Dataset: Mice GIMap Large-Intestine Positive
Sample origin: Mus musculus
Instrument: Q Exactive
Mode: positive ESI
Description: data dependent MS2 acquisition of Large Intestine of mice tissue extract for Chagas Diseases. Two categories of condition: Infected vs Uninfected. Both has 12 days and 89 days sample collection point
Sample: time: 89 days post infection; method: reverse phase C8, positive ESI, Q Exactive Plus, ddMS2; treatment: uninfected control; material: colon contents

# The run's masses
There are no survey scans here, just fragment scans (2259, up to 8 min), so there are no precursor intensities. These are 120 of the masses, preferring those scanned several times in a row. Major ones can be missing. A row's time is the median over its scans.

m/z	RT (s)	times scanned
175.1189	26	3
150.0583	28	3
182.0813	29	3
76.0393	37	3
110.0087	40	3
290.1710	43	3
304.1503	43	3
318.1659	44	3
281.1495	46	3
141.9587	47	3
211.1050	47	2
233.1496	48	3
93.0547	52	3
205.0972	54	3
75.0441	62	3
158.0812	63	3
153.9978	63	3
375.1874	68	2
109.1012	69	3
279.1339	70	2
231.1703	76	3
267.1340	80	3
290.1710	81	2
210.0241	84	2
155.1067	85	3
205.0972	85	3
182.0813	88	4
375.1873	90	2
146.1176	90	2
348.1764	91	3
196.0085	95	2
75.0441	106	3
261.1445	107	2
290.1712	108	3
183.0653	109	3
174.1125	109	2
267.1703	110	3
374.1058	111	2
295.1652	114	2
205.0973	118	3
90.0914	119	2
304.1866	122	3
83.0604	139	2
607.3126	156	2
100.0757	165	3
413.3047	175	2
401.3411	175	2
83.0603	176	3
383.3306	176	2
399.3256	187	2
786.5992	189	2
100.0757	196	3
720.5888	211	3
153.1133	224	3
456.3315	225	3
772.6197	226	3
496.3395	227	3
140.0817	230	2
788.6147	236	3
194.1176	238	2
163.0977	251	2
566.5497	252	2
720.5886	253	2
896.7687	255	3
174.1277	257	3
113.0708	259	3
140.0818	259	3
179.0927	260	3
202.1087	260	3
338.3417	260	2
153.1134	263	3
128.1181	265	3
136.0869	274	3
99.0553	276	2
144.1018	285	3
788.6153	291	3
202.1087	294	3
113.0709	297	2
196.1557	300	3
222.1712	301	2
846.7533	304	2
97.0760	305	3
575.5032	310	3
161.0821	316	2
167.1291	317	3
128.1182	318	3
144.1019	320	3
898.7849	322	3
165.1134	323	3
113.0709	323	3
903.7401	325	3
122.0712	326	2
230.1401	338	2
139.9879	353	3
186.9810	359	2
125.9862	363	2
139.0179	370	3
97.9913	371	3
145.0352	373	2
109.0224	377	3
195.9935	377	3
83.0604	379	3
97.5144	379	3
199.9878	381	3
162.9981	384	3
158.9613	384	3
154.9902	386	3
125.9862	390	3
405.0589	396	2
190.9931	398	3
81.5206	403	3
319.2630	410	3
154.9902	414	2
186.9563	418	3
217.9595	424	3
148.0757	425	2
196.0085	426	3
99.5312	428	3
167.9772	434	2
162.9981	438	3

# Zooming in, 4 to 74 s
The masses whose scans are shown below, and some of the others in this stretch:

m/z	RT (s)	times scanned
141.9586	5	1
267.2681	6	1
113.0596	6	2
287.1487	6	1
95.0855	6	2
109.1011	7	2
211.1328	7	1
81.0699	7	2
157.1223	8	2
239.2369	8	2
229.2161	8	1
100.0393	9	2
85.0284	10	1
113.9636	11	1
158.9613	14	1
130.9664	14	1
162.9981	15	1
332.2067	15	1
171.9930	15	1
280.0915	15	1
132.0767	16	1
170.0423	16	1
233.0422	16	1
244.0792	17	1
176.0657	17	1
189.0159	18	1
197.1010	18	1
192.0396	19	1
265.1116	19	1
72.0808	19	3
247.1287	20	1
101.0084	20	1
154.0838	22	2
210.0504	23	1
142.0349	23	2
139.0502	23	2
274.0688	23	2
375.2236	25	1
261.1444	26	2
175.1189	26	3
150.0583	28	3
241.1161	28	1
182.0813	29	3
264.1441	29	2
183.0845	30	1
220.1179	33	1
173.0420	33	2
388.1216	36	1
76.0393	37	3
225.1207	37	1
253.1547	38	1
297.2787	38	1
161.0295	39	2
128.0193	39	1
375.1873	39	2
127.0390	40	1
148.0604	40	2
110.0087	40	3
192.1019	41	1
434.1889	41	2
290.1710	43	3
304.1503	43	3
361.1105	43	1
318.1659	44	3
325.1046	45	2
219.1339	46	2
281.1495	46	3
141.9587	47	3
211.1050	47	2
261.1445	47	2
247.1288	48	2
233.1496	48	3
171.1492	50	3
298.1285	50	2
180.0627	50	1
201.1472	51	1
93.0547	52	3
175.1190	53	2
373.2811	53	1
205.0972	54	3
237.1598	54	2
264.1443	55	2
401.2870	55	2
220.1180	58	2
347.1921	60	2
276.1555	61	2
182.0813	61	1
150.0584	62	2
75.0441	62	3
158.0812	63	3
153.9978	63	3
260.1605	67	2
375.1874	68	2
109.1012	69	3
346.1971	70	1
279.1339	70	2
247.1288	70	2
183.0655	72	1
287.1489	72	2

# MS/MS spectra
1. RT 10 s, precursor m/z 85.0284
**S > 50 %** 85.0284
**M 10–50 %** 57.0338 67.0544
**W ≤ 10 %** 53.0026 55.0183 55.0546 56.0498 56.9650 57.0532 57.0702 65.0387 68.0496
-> Likely formula C4H4O2 ([M+H]+, ion C4H5O2+).

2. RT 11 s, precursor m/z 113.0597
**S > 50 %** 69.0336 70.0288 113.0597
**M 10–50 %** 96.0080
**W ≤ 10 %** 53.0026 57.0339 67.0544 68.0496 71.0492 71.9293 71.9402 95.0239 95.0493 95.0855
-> The ion is C6H9O2+.

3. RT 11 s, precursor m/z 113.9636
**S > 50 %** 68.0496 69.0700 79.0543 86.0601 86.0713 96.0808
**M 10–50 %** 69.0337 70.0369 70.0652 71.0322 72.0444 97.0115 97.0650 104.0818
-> Probably not a sample metabolite as such: iron adduct ion, FeC2H4NO+. This scan alone may not settle the call. Confidence 0.95.

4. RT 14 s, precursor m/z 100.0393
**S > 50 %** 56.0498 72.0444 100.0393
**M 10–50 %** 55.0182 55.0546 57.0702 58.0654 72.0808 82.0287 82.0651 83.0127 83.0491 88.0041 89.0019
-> [M+H]+ of C4H5NO2; best candidate, uncertain: Succinimide, O=C1CCC(=O)N1. Confidence 0.55.
Ranked candidates for C4H5NO2 [M+H]+: 55% Succinimide, O=C1CCC(=O)N1 | 12% 5-iminooxolan-2-one, N=C1CCC(=O)O1 | 33% other
Peaks: m/z 100.0393 C4H6NO2+ precursor | m/z 83.0127 C4H3O2+ (NH3 lost) | m/z 82.0287 C4H4NO+ (H2O lost) | m/z 72.0444 C3H6NO+ (CO lost) | m/z 56.0498 C3H6N+ (CO2 lost) | m/z 55.0182 C3H3O+ (CH3NO lost)

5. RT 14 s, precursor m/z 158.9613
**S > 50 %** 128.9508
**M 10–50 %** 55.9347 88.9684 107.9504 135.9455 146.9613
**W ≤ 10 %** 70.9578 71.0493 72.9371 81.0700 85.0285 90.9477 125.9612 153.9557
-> Reads as salt cluster ion. Confidence 0.97.

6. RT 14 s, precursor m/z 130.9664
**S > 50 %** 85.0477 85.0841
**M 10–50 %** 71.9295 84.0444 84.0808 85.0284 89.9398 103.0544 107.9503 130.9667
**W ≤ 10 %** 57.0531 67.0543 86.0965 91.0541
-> Reads as inorganic or metal-containing ion. This scan alone may not settle the call. Confidence 0.78.

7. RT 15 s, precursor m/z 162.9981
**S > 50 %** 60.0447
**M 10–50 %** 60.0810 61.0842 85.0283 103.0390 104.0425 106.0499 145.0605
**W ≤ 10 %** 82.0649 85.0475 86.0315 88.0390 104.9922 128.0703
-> Reads as inorganic or metal-containing ion. This scan alone may not settle the call. Confidence 0.78.

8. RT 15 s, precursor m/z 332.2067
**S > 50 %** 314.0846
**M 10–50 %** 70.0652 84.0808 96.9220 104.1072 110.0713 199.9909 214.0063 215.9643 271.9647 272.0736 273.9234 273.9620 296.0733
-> Ion formula probably C16H30NO6+. The call may need more than this one scan. Some main peaks are unassigned, so the spectrum may be mixed.

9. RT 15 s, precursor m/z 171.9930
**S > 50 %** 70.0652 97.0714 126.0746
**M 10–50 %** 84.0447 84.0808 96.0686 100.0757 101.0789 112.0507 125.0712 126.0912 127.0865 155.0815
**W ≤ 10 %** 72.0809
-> Probably not a sample metabolite as such: iron adduct ion, FeC4H8N2O2+. This scan alone may not settle the call. Confidence 0.83.

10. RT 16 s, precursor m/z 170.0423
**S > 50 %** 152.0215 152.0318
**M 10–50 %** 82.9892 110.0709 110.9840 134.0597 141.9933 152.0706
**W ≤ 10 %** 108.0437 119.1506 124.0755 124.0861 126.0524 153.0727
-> [M+Na]+ of C5H9NO4; best candidate, uncertain: glutamic acid, NC(CCC(=O)O)C(=O)O.

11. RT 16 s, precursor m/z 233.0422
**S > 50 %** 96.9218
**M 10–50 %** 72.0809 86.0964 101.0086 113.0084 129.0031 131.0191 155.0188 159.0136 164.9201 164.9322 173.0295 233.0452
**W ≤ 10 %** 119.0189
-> Low-mass fragments fit 72.0809 C4H10N+.

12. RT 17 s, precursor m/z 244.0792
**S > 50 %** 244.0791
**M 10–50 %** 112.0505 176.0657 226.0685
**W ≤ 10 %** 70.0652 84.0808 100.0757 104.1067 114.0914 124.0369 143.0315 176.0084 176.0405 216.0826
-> The ion is C8H15NNaO6+. This scan alone may not settle the call.

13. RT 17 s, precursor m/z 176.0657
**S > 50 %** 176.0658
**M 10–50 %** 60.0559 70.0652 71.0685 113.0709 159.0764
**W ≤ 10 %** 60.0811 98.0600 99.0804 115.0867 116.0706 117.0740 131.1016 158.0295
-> Low-mass fragments fit 113.0709 C5H9N2O+, 98.0600 C5H8NO+.

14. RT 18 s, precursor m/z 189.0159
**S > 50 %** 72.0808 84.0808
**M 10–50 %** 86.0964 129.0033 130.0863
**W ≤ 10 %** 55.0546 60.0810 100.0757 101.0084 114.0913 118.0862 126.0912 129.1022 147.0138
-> Unknown.

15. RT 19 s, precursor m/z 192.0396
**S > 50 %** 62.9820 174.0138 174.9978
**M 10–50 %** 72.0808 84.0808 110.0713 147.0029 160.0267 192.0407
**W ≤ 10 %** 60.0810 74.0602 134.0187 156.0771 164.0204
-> Not annotated.

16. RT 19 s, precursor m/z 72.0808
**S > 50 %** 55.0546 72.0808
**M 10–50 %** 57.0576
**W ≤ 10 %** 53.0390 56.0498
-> The ion is C4H10N+. Confidence 1.00.
Peaks: m/z 72.0808 C4H10N+ precursor | m/z 56.0498 C3H6N+ (CH4 lost) | m/z 55.0546 C4H7+ (NH3 lost)

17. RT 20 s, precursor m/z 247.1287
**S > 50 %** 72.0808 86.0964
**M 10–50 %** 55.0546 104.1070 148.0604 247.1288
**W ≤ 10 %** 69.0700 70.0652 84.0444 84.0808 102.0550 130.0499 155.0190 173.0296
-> Likely Val-Glu, CC(C)C(N)C(=O)NC(CCC(=O)O)C(=O)O or a close isomer (C10H18N2O5, [M+H]+). Confidence 0.71. Likely class: Carboxylic acids and derivatives.
Peaks: m/z 247.1288 C10H19N2O5+ precursor | m/z 148.0604 C5H10NO4+ (C5H9NO lost) | m/z 130.0499 C5H8NO3+ | m/z 104.1070 C5H14NO+ | m/z 86.0964 C5H12N+ | m/z 84.0808 C5H10N+ | m/z 84.0444 C4H6NO+ | m/z 72.0808 C4H10N+ | m/z 70.0652 C4H8N+ | m/z 69.0700 C5H9+ | m/z 55.0546 C4H7+

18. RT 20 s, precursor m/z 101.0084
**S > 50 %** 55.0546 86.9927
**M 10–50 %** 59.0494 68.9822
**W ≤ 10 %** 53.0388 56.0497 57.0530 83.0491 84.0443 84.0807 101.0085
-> Probably not a sample metabolite as such: magnesium adduct ion, MgC2H5O3+. Confidence 0.97.

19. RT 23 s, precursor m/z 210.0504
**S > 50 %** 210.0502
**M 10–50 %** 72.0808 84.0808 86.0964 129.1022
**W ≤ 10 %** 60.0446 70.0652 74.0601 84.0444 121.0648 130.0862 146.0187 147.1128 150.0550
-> Low-mass fragments fit 84.0444 C4H6NO+, 74.0601 C3H8NO+, 60.0446 C2H6NO+. Often a marker: 84.0444 (glutamate or glutamine fragment); isomers are possible.

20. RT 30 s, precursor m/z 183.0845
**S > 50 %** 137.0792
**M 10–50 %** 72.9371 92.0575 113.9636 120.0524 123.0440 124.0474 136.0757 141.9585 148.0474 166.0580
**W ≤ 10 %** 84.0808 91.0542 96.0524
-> The ion is C9H12NO3+. The selected precursor is its M+1 isotope peak.

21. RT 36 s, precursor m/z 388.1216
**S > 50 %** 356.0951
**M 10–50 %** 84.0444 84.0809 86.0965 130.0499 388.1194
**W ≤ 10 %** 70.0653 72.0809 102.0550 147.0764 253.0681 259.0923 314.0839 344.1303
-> Losses from the precursor: CH4O to 356.0951. Low-mass fragments fit 147.0764 C5H11N2O3+, 130.0499 C5H8NO3+, 102.0550 C4H8NO2+, 86.0965 C5H12N+, 84.0809 C5H10N+, 84.0444 C4H6NO+, 72.0809 C4H10N+, 70.0653 C4H8N+. Often a marker: 86.0965 (leucine or isoleucine immonium), 84.0444 (glutamate or glutamine fragment); isomers are possible.

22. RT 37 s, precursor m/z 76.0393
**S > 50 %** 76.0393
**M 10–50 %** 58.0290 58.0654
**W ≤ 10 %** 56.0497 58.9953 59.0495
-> Likely formula C2H5NO2 ([M+H]+, ion C2H6NO2+).

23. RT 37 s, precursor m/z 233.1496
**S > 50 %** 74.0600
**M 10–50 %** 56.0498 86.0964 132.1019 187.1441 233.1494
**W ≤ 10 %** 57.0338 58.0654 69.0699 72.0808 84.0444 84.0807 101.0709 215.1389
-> Likely formula C10H20N2O4 ([M+H]+, ion C10H21N2O4+). Confidence 0.99. Likely class: Carboxylic acids and derivatives.
Peaks: m/z 233.1494 C10H21N2O4+ precursor | m/z 215.1389 C10H19N2O3+ (H2O lost) | m/z 187.1441 C9H19N2O2+ (CH2O2 lost) | m/z 132.1019 C6H14NO2+ | m/z 86.0964 C5H12N+ | m/z 74.0600 C3H8NO+ | m/z 72.0808 C4H10N+ | m/z 56.0498 C3H6N+

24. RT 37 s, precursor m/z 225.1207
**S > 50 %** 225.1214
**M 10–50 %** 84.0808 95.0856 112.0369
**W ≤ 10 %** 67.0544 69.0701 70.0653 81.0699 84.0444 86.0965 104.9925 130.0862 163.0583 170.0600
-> Likely formula C9H18N2O3 ([M+Na]+, ion C9H18N2NaO3+). This scan alone may not settle the call. Confidence 0.84.
Peaks: m/z 225.1214 C9H18N2NaO3+ precursor | m/z 130.0862 C6H12NO2+ (C3H6NNaO lost) | m/z 112.0369 C3H7NNaO2+ | m/z 95.0856 C7H11+ | m/z 86.0965 C5H12N+ | m/z 84.0808 C5H10N+ | m/z 84.0444 C4H6NO+ | m/z 81.0699 C6H9+ | m/z 70.0653 C4H8N+ | m/z 69.0701 C5H9+ | m/z 67.0544 C5H7+

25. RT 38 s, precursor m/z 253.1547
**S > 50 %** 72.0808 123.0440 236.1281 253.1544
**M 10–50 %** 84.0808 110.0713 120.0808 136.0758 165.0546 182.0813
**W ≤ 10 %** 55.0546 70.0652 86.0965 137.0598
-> [M+H]+ of C13H20N2O3; best candidate, uncertain: N-(4-aminobutyl)-3-(3,4-dihydroxyphenyl)propanimidic acid, NCCCCNC(=O)CCc1ccc(O)c(O)c1. Confidence 0.54.
Ranked candidates for C13H20N2O3 [M+H]+: 54% N-(4-aminobutyl)-3-(3,4-dihydroxyphenyl)propanimidic acid, NCCCCNC(=O)CCc1ccc(O)c(O)c1 | 46% other
Peaks: m/z 253.1544 C13H21N2O3+ precursor | m/z 236.1281 C13H18NO3+ (NH3 lost) | m/z 182.0813 C9H12NO3+ (C4H9N lost) | m/z 165.0546 C9H9O3+ (C4H12N2 lost) | m/z 137.0598 C8H9O2+ | m/z 136.0758 C8H10NO+ | m/z 123.0440 C7H7O2+ | m/z 120.0808 C8H10N+ | m/z 86.0965 C5H12N+ | m/z 84.0808 C5H10N+ | m/z 72.0808 C4H10N+ | m/z 70.0652 C4H8N+ | m/z 55.0546 C4H7+

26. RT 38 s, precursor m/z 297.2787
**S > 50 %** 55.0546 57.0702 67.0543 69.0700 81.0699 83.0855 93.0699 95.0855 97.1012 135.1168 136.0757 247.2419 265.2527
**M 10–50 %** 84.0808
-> Losses from the precursor: CH4O to 265.2527. Low-mass fragments fit 97.1012 C7H13+, 95.0855 C7H11+, 93.0699 C7H9+, 84.0808 C5H10N+, 83.0855 C6H11+, 81.0699 C6H9+, 69.0700 C5H9+, 67.0543 C5H7+, 57.0702 C4H9+, 55.0546 C4H7+. Often a marker: 84.0808 (lysine or pipecolate immonium); isomers are possible.

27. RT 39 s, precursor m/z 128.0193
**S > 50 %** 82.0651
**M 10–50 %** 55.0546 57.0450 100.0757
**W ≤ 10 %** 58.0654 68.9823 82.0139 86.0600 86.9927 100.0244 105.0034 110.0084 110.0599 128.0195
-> Probably not a sample metabolite as such: magnesium adduct ion, MgC3H6NO3+. This scan alone may not settle the call. Confidence 0.85.

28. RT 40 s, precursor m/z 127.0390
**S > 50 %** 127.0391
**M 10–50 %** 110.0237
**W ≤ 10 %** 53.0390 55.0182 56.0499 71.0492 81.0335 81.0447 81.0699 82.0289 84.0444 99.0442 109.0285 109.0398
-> The ion is C6H7O3+.

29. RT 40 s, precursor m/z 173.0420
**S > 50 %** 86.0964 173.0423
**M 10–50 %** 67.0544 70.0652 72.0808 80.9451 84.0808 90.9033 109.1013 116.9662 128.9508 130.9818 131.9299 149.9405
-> Not annotated.

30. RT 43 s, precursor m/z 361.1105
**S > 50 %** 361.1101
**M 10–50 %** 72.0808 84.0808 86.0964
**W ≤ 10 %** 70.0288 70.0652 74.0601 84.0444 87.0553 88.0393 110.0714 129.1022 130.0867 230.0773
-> Low-mass fragments fit 130.0867 C6H12NO2+, 129.1022 C6H13N2O+, 110.0714 C5H8N3+, 88.0393 C3H6NO2+, 87.0553 C3H7N2O+, 86.0964 C5H12N+, 84.0808 C5H10N+, 84.0444 C4H6NO+, 74.0601 C3H8NO+, 72.0808 C4H10N+, 70.0652 C4H8N+, 70.0288 C3H4NO+. Often a marker: 110.0714 (histidine immonium), 84.0808 (lysine or pipecolate immonium), 84.0444 (glutamate or glutamine fragment); isomers are possible.

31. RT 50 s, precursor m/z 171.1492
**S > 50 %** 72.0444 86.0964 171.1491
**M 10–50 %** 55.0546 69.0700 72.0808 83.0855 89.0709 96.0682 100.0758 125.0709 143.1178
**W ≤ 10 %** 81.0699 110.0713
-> Likely formula C9H18N2O ([M+H]+, ion C9H19N2O+). Confidence 0.87.
Ranked candidates for C9H18N2O [M+H]+: 14% 3-Cyclohexyl-1,1-dimethylurea, CN(C)C(=O)NC1CCCCC1 | 4% [(E)-hex-2-enyl] N,N-dimethylcarbamimidate, CCCC=CCOC(=N)N(C)C | 82% other
Peaks: m/z 171.1491 C9H19N2O+ precursor | m/z 143.1178 C7H15N2O+ (C2H4 lost) | m/z 100.0758 C5H10NO+ (C4H9N lost) | m/z 89.0709 C3H9N2O+ (C6H10 lost) | m/z 86.0964 C5H12N+ (C4H7NO lost) | m/z 83.0855 C6H11+ (C3H8N2O lost) | m/z 81.0699 C6H9+ (C3H10N2O lost) | m/z 72.0808 C4H10N+ (C5H9NO lost) | m/z 72.0444 C3H6NO+ (C6H13N lost) | m/z 69.0700 C5H9+ | m/z 55.0546 C4H7+

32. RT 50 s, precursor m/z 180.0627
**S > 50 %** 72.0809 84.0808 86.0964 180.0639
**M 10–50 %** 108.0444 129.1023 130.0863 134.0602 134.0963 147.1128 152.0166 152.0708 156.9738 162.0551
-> The ion is C7H11NNaO3+. Another ion of the same compound would help confirm this.

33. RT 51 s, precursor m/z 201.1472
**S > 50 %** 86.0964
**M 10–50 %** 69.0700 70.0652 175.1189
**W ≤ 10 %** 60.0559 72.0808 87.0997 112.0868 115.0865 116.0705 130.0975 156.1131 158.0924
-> Low-mass fragments fit 69.0700 C5H9+.

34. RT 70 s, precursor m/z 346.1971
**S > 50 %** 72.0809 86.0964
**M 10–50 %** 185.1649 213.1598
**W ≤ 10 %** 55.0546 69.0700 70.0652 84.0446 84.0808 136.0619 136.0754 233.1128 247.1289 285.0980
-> [M+H]+ of C15H27N3O6; a weak lead is Val-Val-Glu, CC(C)C(N)C(=O)NC(C(=O)NC(CCC(=O)O)C(=O)O)C(C)C or something close to it. Confidence 0.51.
Ranked candidates for C15H27N3O6 [M+H]+: 23% Val-Val-Glu, CC(C)C(N)C(=O)NC(C(=O)NC(CCC(=O)O)C(=O)O)C(C)C | 3% Val-Glu-Val, CC(C)C(N)C(=O)NC(CCC(=O)O)C(=O)NC(C(=O)O)C(C)C | 74% other
Peaks: m/z 247.1289 C10H19N2O5+ (C5H9NO lost) | m/z 213.1598 C11H21N2O2+ | m/z 185.1649 C10H21N2O+ | m/z 86.0964 C5H12N+ | m/z 84.0808 C5H10N+ | m/z 72.0809 C4H10N+ | m/z 69.0700 C5H9+ | m/z 55.0546 C4H7+

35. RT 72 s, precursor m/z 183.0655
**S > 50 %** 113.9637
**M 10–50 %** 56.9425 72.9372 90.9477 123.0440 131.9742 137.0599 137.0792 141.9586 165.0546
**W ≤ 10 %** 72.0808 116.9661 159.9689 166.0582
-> Losses from the precursor: H2O to 165.0546, CH2O2 to 137.0599, C2H4O2 to 123.0440. Low-mass fragments fit 137.0599 C8H9O2+, 123.0440 C7H7O2+.

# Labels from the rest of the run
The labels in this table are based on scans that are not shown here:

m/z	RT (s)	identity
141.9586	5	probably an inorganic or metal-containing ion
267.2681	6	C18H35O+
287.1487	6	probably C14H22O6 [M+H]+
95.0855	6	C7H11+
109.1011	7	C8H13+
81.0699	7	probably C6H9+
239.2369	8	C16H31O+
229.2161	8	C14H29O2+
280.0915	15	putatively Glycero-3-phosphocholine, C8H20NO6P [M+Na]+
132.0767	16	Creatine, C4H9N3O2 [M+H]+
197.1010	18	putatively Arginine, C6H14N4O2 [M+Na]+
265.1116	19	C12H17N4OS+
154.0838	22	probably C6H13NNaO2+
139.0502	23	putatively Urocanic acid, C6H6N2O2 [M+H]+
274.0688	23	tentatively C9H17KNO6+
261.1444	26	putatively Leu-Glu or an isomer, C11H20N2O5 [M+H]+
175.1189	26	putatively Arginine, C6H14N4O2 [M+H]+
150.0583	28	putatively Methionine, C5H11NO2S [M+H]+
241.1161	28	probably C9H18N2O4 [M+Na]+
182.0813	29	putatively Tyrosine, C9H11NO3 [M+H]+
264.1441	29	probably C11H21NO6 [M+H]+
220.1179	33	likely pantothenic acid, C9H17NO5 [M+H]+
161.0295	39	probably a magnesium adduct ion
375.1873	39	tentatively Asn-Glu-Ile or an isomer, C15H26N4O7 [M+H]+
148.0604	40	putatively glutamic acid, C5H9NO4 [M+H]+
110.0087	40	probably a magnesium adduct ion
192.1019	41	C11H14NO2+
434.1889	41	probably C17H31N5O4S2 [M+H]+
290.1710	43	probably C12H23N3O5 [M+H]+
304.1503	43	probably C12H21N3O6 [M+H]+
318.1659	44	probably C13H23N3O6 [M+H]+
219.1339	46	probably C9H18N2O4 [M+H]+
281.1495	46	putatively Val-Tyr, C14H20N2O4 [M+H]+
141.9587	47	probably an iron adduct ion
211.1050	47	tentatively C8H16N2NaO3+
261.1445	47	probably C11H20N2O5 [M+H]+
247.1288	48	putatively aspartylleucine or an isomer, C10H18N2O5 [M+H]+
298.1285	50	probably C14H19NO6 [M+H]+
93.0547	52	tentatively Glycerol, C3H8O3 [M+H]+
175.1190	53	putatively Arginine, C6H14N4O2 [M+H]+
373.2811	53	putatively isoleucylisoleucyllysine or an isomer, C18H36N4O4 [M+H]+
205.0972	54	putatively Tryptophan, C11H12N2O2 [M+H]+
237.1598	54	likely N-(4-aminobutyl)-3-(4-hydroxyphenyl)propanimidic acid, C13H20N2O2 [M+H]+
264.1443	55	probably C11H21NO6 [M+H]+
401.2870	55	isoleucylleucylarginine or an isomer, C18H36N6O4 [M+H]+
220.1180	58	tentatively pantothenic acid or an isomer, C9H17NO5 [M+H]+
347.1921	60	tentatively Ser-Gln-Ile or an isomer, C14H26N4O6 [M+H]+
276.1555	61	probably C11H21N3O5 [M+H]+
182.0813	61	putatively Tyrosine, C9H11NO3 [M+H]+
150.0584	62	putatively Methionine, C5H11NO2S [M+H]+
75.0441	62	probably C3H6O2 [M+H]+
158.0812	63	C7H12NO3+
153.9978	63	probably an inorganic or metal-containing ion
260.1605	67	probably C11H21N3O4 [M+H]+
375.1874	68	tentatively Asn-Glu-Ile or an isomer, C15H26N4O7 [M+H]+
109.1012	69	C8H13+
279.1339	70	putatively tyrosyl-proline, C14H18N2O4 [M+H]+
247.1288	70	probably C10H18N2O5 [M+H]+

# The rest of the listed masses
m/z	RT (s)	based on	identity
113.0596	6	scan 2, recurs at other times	probably C6H9O2+ (perhaps background, or a peak's tail)
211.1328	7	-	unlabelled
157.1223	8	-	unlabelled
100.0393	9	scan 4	tentatively Succinimide, C4H5NO2 [M+H]+
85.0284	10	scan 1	probably C4H4O2 [M+H]+
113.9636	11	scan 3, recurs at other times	probably an iron adduct ion (perhaps background, or a peak's tail)
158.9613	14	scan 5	probably a salt cluster ion
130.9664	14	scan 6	probably an inorganic or metal-containing ion
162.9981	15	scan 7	probably an inorganic or metal-containing ion
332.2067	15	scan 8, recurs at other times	tentatively C16H30NO6+ (the spectrum may be mixed) (perhaps background, or a peak's tail)
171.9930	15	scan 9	probably an iron adduct ion
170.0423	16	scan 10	tentatively glutamic acid, C5H9NO4 [M+Na]+
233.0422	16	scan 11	unlabelled
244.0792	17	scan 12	probably C8H15NNaO6+
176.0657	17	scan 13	unlabelled
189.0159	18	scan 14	unlabelled
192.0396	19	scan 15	unlabelled
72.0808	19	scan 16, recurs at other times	C4H10N+ (perhaps background, or a peak's tail)
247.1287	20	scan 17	likely Val-Glu or an isomer, C10H18N2O5 [M+H]+
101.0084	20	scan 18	probably a magnesium adduct ion
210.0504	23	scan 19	unlabelled
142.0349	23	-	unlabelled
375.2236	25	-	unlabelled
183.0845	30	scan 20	perhaps an isotope peak of C9H12NO3+
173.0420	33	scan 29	unlabelled
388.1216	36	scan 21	unlabelled
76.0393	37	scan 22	probably C2H5NO2 [M+H]+
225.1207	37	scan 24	probably C9H18N2O3 [M+Na]+
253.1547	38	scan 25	tentatively N-(4-aminobutyl)-3-(3,4-dihydroxyphenyl)propanimidic acid, C13H20N2O3 [M+H]+
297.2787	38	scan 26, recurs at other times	unlabelled (perhaps background, or a peak's tail)
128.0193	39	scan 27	probably a magnesium adduct ion
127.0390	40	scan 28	probably C6H7O3+
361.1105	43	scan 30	unlabelled
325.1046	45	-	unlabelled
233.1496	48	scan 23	probably C10H20N2O4 [M+H]+
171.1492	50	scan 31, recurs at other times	probably C9H18N2O [M+H]+ (perhaps background, or a peak's tail)
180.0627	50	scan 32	probably C7H11NNaO3+
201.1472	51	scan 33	unlabelled
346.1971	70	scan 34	tentatively Val-Val-Glu or an isomer, C15H27N3O6 [M+H]+
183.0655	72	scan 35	unlabelled
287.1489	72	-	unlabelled